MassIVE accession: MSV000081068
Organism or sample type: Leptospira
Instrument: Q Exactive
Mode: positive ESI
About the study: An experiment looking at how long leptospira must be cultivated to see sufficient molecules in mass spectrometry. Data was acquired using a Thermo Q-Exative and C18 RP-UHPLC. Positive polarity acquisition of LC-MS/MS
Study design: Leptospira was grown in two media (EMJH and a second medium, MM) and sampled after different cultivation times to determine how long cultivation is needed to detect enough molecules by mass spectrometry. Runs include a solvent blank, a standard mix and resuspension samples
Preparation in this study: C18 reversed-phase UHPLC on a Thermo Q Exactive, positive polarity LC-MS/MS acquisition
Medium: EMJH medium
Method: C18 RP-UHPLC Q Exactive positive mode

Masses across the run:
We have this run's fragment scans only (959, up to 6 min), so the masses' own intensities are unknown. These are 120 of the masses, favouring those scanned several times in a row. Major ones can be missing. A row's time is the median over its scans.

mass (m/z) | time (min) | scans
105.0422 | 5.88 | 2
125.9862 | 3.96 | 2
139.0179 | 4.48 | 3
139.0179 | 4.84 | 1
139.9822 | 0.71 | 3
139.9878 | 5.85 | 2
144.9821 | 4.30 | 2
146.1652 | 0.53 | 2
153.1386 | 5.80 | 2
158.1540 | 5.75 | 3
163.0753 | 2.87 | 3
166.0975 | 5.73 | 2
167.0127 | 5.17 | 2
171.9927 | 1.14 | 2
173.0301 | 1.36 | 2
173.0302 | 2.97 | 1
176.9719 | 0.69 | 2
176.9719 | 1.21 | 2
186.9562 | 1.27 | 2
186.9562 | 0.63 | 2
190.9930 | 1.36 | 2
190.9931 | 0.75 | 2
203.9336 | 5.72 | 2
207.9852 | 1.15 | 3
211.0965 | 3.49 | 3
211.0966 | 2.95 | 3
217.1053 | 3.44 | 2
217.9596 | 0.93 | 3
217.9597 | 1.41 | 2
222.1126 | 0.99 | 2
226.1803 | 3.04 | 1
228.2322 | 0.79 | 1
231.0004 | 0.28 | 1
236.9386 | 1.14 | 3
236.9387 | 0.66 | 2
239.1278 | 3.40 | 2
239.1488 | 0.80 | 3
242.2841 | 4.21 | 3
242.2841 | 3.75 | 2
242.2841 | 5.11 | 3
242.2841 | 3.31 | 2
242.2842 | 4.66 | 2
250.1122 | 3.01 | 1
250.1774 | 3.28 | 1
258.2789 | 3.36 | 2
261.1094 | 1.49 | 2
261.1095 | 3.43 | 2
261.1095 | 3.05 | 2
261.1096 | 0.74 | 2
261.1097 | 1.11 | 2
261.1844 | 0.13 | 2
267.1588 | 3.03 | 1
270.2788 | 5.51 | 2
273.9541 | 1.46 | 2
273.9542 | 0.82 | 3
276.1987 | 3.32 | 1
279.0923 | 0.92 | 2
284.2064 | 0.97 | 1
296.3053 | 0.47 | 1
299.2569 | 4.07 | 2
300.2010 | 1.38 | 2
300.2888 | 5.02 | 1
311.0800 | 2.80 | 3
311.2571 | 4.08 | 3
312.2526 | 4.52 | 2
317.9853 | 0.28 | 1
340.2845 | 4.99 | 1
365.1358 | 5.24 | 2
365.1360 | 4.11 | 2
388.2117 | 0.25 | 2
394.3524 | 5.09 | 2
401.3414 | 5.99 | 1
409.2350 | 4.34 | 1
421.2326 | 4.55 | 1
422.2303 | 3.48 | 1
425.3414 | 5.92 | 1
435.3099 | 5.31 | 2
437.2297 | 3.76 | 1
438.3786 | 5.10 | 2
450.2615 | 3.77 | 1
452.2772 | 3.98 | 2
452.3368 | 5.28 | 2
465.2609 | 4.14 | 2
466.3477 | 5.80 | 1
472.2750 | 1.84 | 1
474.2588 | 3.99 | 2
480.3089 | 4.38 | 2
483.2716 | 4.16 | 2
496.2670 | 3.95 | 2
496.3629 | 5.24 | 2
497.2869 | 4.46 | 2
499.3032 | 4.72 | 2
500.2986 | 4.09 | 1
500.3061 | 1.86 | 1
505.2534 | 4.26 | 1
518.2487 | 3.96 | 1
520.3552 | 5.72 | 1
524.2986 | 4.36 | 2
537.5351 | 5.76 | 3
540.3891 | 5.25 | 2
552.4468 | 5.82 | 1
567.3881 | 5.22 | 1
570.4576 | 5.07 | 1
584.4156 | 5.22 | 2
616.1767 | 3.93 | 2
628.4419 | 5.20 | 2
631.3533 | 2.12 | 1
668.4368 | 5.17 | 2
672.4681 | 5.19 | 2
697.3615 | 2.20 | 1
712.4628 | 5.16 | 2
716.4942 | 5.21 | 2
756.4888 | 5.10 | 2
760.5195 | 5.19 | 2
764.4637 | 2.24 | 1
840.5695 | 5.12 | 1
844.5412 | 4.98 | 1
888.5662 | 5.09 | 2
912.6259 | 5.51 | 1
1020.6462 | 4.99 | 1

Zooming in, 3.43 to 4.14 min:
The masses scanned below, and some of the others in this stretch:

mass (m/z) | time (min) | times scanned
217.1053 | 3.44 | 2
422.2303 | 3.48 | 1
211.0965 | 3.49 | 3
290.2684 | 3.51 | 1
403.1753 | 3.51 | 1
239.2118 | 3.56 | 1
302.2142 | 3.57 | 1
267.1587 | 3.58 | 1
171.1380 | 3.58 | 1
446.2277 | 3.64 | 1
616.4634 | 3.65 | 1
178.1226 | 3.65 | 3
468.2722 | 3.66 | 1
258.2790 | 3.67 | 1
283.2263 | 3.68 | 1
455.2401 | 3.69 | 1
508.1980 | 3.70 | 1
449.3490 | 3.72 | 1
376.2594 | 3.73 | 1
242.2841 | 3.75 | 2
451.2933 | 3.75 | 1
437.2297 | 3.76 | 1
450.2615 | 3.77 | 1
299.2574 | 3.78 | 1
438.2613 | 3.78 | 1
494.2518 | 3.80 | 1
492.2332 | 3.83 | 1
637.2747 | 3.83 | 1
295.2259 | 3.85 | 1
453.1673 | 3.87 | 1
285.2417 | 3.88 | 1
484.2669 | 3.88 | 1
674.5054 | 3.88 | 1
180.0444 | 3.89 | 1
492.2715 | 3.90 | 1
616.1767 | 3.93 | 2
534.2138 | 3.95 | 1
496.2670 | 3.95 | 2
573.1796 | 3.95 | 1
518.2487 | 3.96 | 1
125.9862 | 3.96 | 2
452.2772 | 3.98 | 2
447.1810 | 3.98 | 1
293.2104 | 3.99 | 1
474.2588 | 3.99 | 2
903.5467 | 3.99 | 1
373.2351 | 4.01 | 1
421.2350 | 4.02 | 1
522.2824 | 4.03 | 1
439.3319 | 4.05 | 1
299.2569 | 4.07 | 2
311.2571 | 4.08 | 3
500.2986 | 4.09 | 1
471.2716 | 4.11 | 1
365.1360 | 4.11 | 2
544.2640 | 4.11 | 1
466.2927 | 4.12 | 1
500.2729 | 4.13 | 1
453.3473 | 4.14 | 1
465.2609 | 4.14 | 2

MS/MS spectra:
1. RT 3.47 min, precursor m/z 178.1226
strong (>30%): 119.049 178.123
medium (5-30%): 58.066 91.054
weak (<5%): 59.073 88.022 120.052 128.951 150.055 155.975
Composition C11H16NO+; not identified further.
Assigned peaks:
178.123 = precursor
119.049 = C8H7O+ (loss of C3H9N)
91.054 = C7H7+ (loss of C4H9NO)
58.066 = C3H8N+
Structure candidates for C11H16NO [M]+, most likely first:
(3-formylphenyl)methyl-trimethylazanium, C[N+](C)(C)Cc1cccc(C=O)c1: 34%
(2-formylphenyl)methyl-trimethylazanium, C[N+](C)(C)Cc1ccccc1C=O: 27%
trimethyl(phenacyl)azanium, C[N+](C)(C)CC(=O)c1ccccc1: 16%
(4-formylphenyl)methyl-trimethylazanium, C[N+](C)(C)Cc1ccc(C=O)cc1: 4%
something else: 19%

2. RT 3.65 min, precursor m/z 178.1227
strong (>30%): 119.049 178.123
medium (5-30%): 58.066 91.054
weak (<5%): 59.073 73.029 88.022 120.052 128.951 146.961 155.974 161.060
Composition C11H16NO+; not identified further.
Assigned peaks:
178.123 = precursor
119.049 = C8H7O+ (loss of C3H9N)
91.054 = C7H7+ (loss of C4H9NO)
58.066 = C3H8N+
Structure candidates for C11H16NO [M]+, most likely first:
(3-formylphenyl)methyl-trimethylazanium, C[N+](C)(C)Cc1cccc(C=O)c1: 34%
(2-formylphenyl)methyl-trimethylazanium, C[N+](C)(C)Cc1ccccc1C=O: 27%
trimethyl(phenacyl)azanium, C[N+](C)(C)CC(=O)c1ccccc1: 16%
(4-formylphenyl)methyl-trimethylazanium, C[N+](C)(C)Cc1ccc(C=O)cc1: 4%
something else: 19%

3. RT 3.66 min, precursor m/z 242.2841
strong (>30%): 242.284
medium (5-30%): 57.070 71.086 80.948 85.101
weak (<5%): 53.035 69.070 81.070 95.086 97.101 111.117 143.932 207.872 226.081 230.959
Composition C16H36N+; not identified further.
Assigned peaks:
242.284 = precursor
111.117 = C8H15+
97.101 = C7H13+
85.101 = C6H13+
71.086 = C5H11+
69.070 = C5H9+
57.070 = C4H9+

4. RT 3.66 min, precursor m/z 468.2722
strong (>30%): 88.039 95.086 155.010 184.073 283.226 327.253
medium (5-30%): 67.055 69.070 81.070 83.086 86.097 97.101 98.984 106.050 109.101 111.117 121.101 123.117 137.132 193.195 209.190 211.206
Tentative composition C21H43NO8P+. Likely class: Glycerophospholipids.
Assigned peaks:
327.253 = C19H35O4+
283.226 = C17H31O3+
211.206 = C14H27O+
209.190 = C14H25O+
193.195 = C14H25+
184.073 = C5H15NO4P+
155.010 = C3H8O5P+
137.132 = C10H17+
123.117 = C9H15+
121.101 = C9H13+
111.117 = C8H15+
109.101 = C8H13+
106.050 = C3H8NO3+
98.984 = H4O4P+
97.101 = C7H13+
95.086 = C7H11+
88.039 = C3H6NO2+
86.097 = C5H12N+
83.086 = C6H11+
81.070 = C6H9+
69.070 = C5H9+
67.055 = C5H7+

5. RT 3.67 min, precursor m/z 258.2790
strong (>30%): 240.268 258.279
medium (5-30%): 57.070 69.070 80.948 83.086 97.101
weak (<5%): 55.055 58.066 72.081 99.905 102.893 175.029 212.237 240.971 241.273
C16H36NO+; most likely C16H35NO as [M+H]+. No structure assigned.
Assigned peaks:
258.279 = precursor
240.268 = C16H34N+ (loss of H2O)
212.237 = C14H30N+ (loss of C2H6O)
97.101 = C7H13+
83.086 = C6H11+
72.081 = C4H10N+
69.070 = C5H9+
58.066 = C3H8N+
57.070 = C4H9+
55.055 = C4H7+
Structure candidates for C16H35NO [M+H]+, most likely first:
1-aminohexadecan-2-ol, CCCCCCCCCCCCCCC(O)CN: 22%
CCCCCCCCCCCCC(O)CCCN (in silico): 3%
something else: 75%

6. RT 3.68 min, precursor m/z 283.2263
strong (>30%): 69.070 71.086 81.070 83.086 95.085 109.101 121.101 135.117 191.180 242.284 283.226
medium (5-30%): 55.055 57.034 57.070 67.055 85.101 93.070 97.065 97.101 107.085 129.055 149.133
By mass alone: 135.117 C10H15+, 129.055 C6H9O3+, 121.101 C9H13+, 109.101 C8H13+, 107.085 C8H11+, 97.101 C7H13+, 97.065 C6H9O+, 95.085 C7H11+, 93.070 C7H9+, 85.101 C6H13+, 83.086 C6H11+, 81.070 C6H9+, 71.086 C5H11+, 69.070 C5H9+, 67.055 C5H7+, 57.070 C4H9+, 55.055 C4H7+. No formula scored well. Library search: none.

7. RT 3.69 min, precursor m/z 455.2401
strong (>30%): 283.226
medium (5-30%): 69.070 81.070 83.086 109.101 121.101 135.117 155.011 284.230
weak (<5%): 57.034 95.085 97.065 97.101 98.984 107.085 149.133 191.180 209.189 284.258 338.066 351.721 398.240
[M+H]+ of LPG 14:1, C20H39O9P.
Assigned peaks:
283.226 = C17H31O3+
155.011 = C3H8O5P+
135.117 = C10H15+
121.101 = C9H13+
109.101 = C8H13+
107.085 = C8H11+
97.101 = C7H13+
95.085 = C7H11+
83.086 = C6H11+
81.070 = C6H9+
69.070 = C5H9+

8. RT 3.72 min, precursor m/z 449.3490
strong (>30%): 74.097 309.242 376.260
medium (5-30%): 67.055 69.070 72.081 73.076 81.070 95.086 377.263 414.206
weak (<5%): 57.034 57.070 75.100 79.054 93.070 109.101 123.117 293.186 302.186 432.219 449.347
By mass alone: 95.086 C7H11+, 81.070 C6H9+, 74.097 C4H12N+, 73.076 C3H9N2+, 72.081 C4H10N+, 69.070 C5H9+, 67.055 C5H7+. Formula candidates: C25H45N4O3+ 0.25. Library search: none.

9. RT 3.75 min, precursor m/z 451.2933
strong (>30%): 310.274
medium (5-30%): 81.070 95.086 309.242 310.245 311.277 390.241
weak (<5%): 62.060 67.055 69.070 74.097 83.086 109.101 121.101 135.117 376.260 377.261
Tentative composition C21H44N2O6P+.
Assigned peaks:
390.241 = C19H37NO5P+ (loss of C2H7NO)
310.274 = C19H36NO2+
309.242 = C19H33O3+
95.086 = C7H11+
81.070 = C6H9+
67.055 = C5H7+
62.060 = C2H8NO+
Structure candidates for C21H43N2O6P [M+H]+, most likely first:
CCCCCCCCCCCCCC=CC(O)C(COP(=O)(O)OCCN)NC=O: 38%
something else: 62%

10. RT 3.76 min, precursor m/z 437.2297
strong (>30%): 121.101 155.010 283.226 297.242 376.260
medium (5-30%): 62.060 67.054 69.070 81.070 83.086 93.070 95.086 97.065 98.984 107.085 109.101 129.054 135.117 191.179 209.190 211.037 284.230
Comes out with scan 7, and together they fit one molecule, C20H39O9P, as [M+H]+ there and [M+H-H2O]+ here. So this ion is probably C20H38O8P+.
Assigned peaks:
297.242 = C18H33O3+
283.226 = C17H31O3+
211.037 = C6H12O6P+
209.190 = C14H25O+
191.179 = C14H23+
155.010 = C3H8O5P+
135.117 = C10H15+
129.054 = C6H9O3+
121.101 = C9H13+
109.101 = C8H13+
107.085 = C8H11+
98.984 = H4O4P+
97.065 = C6H9O+
95.086 = C7H11+
93.070 = C7H9+
83.086 = C6H11+
81.070 = C6H9+
69.070 = C5H9+
67.054 = C5H7+

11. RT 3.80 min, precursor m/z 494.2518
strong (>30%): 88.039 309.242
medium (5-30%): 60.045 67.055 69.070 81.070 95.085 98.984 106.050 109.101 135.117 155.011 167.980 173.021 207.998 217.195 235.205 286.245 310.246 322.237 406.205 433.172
A weak lead: LPS 16:2, C22H40NO9P, [M+H]+.
Assigned peaks:
322.237 = C19H32NO3+
309.242 = C19H33O3+
235.205 = C16H27O+
217.195 = C16H25+
173.021 = C3H10O6P+
155.011 = C3H8O5P+
135.117 = C10H15+
109.101 = C8H13+
106.050 = C3H8NO3+
98.984 = H4O4P+
95.085 = C7H11+
88.039 = C3H6NO2+
81.070 = C6H9+
69.070 = C5H9+
67.055 = C5H7+
60.045 = C2H6NO+

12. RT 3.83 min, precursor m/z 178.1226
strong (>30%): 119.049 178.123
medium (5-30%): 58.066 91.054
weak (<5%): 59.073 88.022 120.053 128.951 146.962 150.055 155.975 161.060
Composition C11H16NO+; not identified further.
Assigned peaks:
178.123 = precursor
119.049 = C8H7O+ (loss of C3H9N)
91.054 = C7H7+ (loss of C4H9NO)
58.066 = C3H8N+
Structure candidates for C11H16NO [M]+, most likely first:
(3-formylphenyl)methyl-trimethylazanium, C[N+](C)(C)Cc1cccc(C=O)c1: 34%
(2-formylphenyl)methyl-trimethylazanium, C[N+](C)(C)Cc1ccccc1C=O: 27%
trimethyl(phenacyl)azanium, C[N+](C)(C)CC(=O)c1ccccc1: 16%
(4-formylphenyl)methyl-trimethylazanium, C[N+](C)(C)Cc1ccc(C=O)cc1: 4%
something else: 19%

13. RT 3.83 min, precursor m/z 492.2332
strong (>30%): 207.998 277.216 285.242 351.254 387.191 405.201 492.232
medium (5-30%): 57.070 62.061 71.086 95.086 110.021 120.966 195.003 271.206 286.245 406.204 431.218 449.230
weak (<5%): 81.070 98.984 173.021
A weak lead: LPS 14:0, C20H40NO9P, [M+Na]+.
Assigned peaks:
492.232 = precursor
405.201 = C17H35NaO7P+ (loss of C3H5NO2)
387.191 = C17H33NaO6P+
285.242 = C17H33O3+
277.216 = C18H29O2+
271.206 = C19H27O+
207.998 = C3H8NNaO6P+
195.003 = C3H9NaO6P+
110.021 = C3H5NNaO2+
95.086 = C7H11+
81.070 = C6H9+
71.086 = C5H11+
62.061 = C2H8NO+
57.070 = C4H9+

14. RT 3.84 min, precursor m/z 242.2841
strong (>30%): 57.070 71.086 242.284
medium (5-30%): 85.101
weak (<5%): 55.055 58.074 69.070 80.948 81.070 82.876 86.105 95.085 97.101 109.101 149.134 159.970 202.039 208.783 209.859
Composition C16H36N+; not identified further.
Assigned peaks:
242.284 = precursor
85.101 = C6H13+
71.086 = C5H11+
69.070 = C5H9+
57.070 = C4H9+

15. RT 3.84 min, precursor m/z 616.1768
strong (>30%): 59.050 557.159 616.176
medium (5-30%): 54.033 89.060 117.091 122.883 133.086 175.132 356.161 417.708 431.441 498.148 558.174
By mass alone: 133.086 C6H13O3+, 117.091 C6H13O2+, 89.060 C4H9O2+, 59.050 C3H7O+. No formula scored well. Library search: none.

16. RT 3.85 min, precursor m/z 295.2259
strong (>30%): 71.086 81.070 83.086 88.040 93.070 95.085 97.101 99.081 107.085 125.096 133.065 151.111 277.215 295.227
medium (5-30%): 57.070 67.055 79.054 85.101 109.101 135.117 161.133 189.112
Tentative composition C18H31O3+.
Assigned peaks:
295.227 = precursor
161.133 = C12H17+
151.111 = C10H15O+
135.117 = C10H15+
133.065 = C9H9O+
125.096 = C8H13O+
109.101 = C8H13+
107.085 = C8H11+
99.081 = C6H11O+
97.101 = C7H13+
95.085 = C7H11+
93.070 = C7H9+
85.101 = C6H13+
83.086 = C6H11+
81.070 = C6H9+
79.054 = C6H7+
71.086 = C5H11+
67.055 = C5H7+
57.070 = C4H9+

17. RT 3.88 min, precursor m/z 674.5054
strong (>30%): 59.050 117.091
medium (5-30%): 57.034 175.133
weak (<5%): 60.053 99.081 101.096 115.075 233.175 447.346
C33H68O12, seen as [M+NH4]+; assigned to PPG (11), CC(O)COC(C)COC(C)COC(C)COC(C)COC(C)COC(C)COC(C)COC(C)COC(C)COC(C)CO. Likely class: Organooxygen compounds.
Assigned peaks:
175.133 = C9H19O3+
117.091 = C6H13O2+
115.075 = C6H11O2+
59.050 = C3H7O+
57.034 = C3H5O+
Structure candidates for C33H68O12 [M+NH4]+, most likely first:
PPG (11), CC(O)COC(C)COC(C)COC(C)COC(C)COC(C)COC(C)COC(C)COC(C)COC(C)COC(C)CO: 94%
something else: 6%

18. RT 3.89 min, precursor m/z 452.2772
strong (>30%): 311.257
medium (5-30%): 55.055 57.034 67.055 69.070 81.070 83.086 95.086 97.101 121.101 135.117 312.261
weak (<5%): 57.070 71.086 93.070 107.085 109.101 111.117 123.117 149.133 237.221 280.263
LPE 16:1, C21H42NO7P, [M+H]+; lysophosphatidylethanolamine by its class-specific fragments. The chain is known only by its carbons and double bonds.
Assigned peaks:
311.257 = C19H35O3+
135.117 = C10H15+
121.101 = C9H13+
109.101 = C8H13+
97.101 = C7H13+
95.086 = C7H11+
83.086 = C6H11+
81.070 = C6H9+
69.070 = C5H9+
67.055 = C5H7+
57.070 = C4H9+
57.034 = C3H5O+
55.055 = C4H7+

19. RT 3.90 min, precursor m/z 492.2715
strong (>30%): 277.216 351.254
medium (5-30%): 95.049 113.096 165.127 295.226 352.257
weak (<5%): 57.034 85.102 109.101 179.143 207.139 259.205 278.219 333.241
Tentative composition C23H43NO8P+.
Assigned peaks:
351.254 = C21H35O4+
333.241 = C21H33O3+
295.226 = C18H31O3+
277.216 = C18H29O2+
165.127 = C11H17O+
113.096 = C7H13O+
95.049 = C6H7O+
57.034 = C3H5O+

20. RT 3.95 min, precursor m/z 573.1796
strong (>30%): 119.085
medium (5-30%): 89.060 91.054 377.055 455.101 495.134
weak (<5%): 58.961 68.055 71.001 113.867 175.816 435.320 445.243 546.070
Formula candidates: C23H34NaO15+ 0.70; C25H33O15+ 0.11. The first would be C23H34O15 as [M+Na]+. Assuming C23H34NaO15+: fragment formulas: 495.134 C19H27O15+, 455.101 C14H24NaO15+, 377.055 C10H17O15+, 119.085 C9H11+, 91.054 C7H7+, 89.060 C4H9O2+. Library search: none.

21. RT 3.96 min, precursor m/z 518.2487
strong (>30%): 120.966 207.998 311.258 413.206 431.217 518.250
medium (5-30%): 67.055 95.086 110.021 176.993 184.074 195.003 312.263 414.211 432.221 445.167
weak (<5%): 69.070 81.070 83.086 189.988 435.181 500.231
Likely the lipid LPS 16:1 (C22H42NO9P, [M+Na]+).
Assigned peaks:
518.250 = precursor
431.217 = C19H37NaO7P+ (loss of C3H5NO2)
413.206 = C19H35NaO6P+
311.258 = C19H35O3+
207.998 = C3H8NNaO6P+
195.003 = C3H9NaO6P+
176.993 = C3H7NaO5P+
110.021 = C3H5NNaO2+
95.086 = C7H11+
83.086 = C6H11+
81.070 = C6H9+
67.055 = C5H7+

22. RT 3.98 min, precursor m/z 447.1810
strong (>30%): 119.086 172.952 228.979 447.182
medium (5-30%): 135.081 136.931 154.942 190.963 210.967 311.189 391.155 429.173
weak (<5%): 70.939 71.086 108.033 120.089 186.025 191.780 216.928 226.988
By mass alone: 135.081 C9H11O+, 119.086 C9H11+, 71.086 C5H11+. No formula scored well. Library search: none.

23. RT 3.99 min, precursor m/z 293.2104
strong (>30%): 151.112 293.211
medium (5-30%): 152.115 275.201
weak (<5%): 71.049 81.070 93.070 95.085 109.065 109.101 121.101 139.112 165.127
Composition C18H29O3+; not identified further.
Assigned peaks:
293.211 = precursor
275.201 = C18H27O2+ (loss of H2O)
151.112 = C10H15O+
95.085 = C7H11+
71.049 = C4H7O+
Structure candidates for C18H28O3 [M+H]+, most likely first:
CCCCCc1ccc(C=CCCCCCCC(=O)O)o1 (in silico): 12%
something else: 88%

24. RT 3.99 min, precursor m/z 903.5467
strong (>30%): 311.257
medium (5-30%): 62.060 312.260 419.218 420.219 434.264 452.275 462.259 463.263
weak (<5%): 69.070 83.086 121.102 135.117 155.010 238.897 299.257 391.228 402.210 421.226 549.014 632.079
Appears at about the same time as scan 18, and the two masses fit one molecule, C21H42NO7P, as [M+H]+ there and [2M+H]+ here. The ion is then C42H85N2O14P2+.
Assigned peaks:
419.218 = C22H31N2O6+
311.257 = C19H35O3+
83.086 = C6H11+
62.060 = C2H8NO+

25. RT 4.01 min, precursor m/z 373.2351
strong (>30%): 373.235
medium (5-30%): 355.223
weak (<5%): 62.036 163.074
Tentative composition C21H34NaO4+.
Assigned peaks:
373.235 = precursor
355.223 = C21H32NaO3+ (loss of H2O)
163.074 = C10H11O2+
Structure candidates for C21H34O4 [M+Na]+, most likely first:
CCCCCC(C)(O)C=CC1CCC(=O)C1CC=CCCCC(=O)O: 27%
something else: 73%

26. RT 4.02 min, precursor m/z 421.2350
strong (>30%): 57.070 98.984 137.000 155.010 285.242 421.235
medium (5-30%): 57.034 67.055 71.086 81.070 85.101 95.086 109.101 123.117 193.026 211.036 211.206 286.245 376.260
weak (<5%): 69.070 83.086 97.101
Likely the lipid LPG 14:0 (C20H41O9P, [M+H-2H2O]+).
Assigned peaks:
421.235 = precursor
285.242 = C17H33O3+
211.206 = C14H27O+
211.036 = C6H12O6P+
193.026 = C6H10O5P+
155.010 = C3H8O5P+
137.000 = C3H6O4P+
123.117 = C9H15+
109.101 = C8H13+
98.984 = H4O4P+
97.101 = C7H13+
95.086 = C7H11+
85.101 = C6H13+
81.070 = C6H9+
71.086 = C5H11+
67.055 = C5H7+
57.070 = C4H9+
57.034 = C3H5O+

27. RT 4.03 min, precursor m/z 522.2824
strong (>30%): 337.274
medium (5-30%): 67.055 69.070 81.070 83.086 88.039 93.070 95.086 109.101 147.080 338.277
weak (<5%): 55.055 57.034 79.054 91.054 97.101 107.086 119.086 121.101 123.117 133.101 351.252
Composition C24H45NO9P+; not identified further. Likely class: Glycerophospholipids.
Assigned peaks:
351.252 = C21H35O4+
337.274 = C21H37O3+
147.080 = C10H11O+
109.101 = C8H13+
97.101 = C7H13+
95.086 = C7H11+
93.070 = C7H9+
88.039 = C3H6NO2+
83.086 = C6H11+
81.070 = C6H9+
69.070 = C5H9+
67.055 = C5H7+
57.034 = C3H5O+
55.055 = C4H7+

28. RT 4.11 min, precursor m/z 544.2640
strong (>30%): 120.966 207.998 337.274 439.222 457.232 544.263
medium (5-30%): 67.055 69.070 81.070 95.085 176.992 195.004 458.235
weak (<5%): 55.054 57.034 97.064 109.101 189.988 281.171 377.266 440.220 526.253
Likely the lipid LPS 18:2 (C24H44NO9P, [M+Na]+).
Assigned peaks:
544.263 = precursor
526.253 = C24H42NNaO8P+ (loss of H2O)
457.232 = C21H39NaO7P+ (loss of C3H5NO2)
440.220 = C22H35NO6P+
439.222 = C21H37NaO6P+
377.266 = C21H38NaO4+
337.274 = C21H37O3+
207.998 = C3H8NNaO6P+
195.004 = C3H9NaO6P+
189.988 = C3H6NNaO5P+
176.992 = C3H7NaO5P+
109.101 = C8H13+
97.064 = C6H9O+
95.085 = C7H11+
81.070 = C6H9+
69.070 = C5H9+
67.055 = C5H7+
57.034 = C3H5O+

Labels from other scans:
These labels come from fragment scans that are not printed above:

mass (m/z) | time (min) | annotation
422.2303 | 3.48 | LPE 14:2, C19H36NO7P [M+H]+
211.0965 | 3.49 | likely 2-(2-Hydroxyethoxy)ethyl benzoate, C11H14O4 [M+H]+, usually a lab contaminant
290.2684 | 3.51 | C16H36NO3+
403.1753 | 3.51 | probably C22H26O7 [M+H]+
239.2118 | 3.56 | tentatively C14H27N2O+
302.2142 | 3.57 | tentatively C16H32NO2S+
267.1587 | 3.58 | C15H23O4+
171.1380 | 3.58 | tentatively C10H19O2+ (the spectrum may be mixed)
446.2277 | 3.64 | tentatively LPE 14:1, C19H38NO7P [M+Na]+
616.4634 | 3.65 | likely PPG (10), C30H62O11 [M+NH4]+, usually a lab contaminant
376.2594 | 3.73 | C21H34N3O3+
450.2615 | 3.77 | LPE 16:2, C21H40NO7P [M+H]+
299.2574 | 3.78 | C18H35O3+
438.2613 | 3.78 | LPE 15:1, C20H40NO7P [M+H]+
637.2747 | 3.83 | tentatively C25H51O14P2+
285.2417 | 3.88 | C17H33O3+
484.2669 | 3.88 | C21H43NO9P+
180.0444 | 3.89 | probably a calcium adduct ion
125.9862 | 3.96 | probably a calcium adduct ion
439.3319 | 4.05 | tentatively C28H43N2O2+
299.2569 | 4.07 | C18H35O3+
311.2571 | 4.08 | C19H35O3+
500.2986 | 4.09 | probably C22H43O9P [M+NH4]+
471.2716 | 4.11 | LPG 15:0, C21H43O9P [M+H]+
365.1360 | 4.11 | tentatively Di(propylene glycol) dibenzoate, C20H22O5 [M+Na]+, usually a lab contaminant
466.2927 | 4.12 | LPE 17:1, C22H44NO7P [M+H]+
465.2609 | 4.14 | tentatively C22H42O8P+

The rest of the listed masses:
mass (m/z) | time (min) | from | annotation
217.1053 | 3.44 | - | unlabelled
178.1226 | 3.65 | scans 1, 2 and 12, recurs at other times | C11H16NO+ (perhaps background, or a peak's tail)
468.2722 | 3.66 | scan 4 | tentatively C21H43NO8P+
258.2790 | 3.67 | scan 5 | probably C16H35NO [M+H]+
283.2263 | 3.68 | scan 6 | unlabelled
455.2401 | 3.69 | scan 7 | LPG 14:1, C20H39O9P [M+H]+
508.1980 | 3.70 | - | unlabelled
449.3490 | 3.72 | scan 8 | unlabelled
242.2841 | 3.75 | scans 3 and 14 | C16H36N+
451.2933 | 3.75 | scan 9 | tentatively C21H44N2O6P+
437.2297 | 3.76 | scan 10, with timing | probably [M+H-H2O]+ of the molecule that gives 455.2401 (LPG 14:1)
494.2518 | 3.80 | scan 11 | tentatively LPS 16:2, C22H40NO9P [M+H]+
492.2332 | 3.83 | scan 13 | tentatively LPS 14:0, C20H40NO9P [M+Na]+
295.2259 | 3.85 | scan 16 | tentatively C18H31O3+
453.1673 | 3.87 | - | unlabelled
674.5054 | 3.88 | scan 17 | PPG (11), C33H68O12 [M+NH4]+, usually a lab contaminant
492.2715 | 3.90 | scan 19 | tentatively C23H43NO8P+
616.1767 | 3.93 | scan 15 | unlabelled
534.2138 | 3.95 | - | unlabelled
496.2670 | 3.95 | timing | probably [M+H]+ of the molecule that gives 518.2487 (likely LPS 16:1)
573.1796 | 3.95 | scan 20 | unlabelled
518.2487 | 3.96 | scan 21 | likely LPS 16:1, C22H42NO9P [M+Na]+
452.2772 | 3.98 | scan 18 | LPE 16:1, C21H42NO7P [M+H]+
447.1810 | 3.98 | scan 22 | unlabelled
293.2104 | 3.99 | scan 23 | C18H29O3+
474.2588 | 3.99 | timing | probably [M+Na]+ of the molecule that gives 452.2772 (LPE 16:1)
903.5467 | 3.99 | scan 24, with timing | probably [2M+H]+ of the molecule that gives 452.2772 (LPE 16:1)
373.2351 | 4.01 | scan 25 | tentatively C21H34NaO4+
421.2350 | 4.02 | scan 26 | likely LPG 14:0, C20H41O9P [M+H-2H2O]+
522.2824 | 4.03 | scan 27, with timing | probably [M+H]+ of the molecule that gives 544.2640 (likely LPS 18:2)
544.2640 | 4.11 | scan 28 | likely LPS 18:2, C24H44NO9P [M+Na]+
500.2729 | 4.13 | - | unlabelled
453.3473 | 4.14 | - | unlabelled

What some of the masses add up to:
- At 3.69 min, 2 masses probably come from one molecule, LPG 14:1 (C20H39O9P): 455.2401 [M+H]+ and 437.2297 [M+H-H2O]+.
- At 3.96 min, 2 masses probably come from one molecule, likely LPS 16:1 (C22H42NO9P): 518.2487 [M+Na]+ and 496.2670 [M+H]+.
- At 3.98 min, 3 masses probably come from one molecule, LPE 16:1 (C21H42NO7P): 452.2772 [M+H]+, 474.2588 [M+Na]+ and 903.5467 [2M+H]+.
- At 4.11 min, 2 masses probably come from one molecule, likely LPS 18:2 (C24H44NO9P): 544.2640 [M+Na]+ and 522.2824 [M+H]+.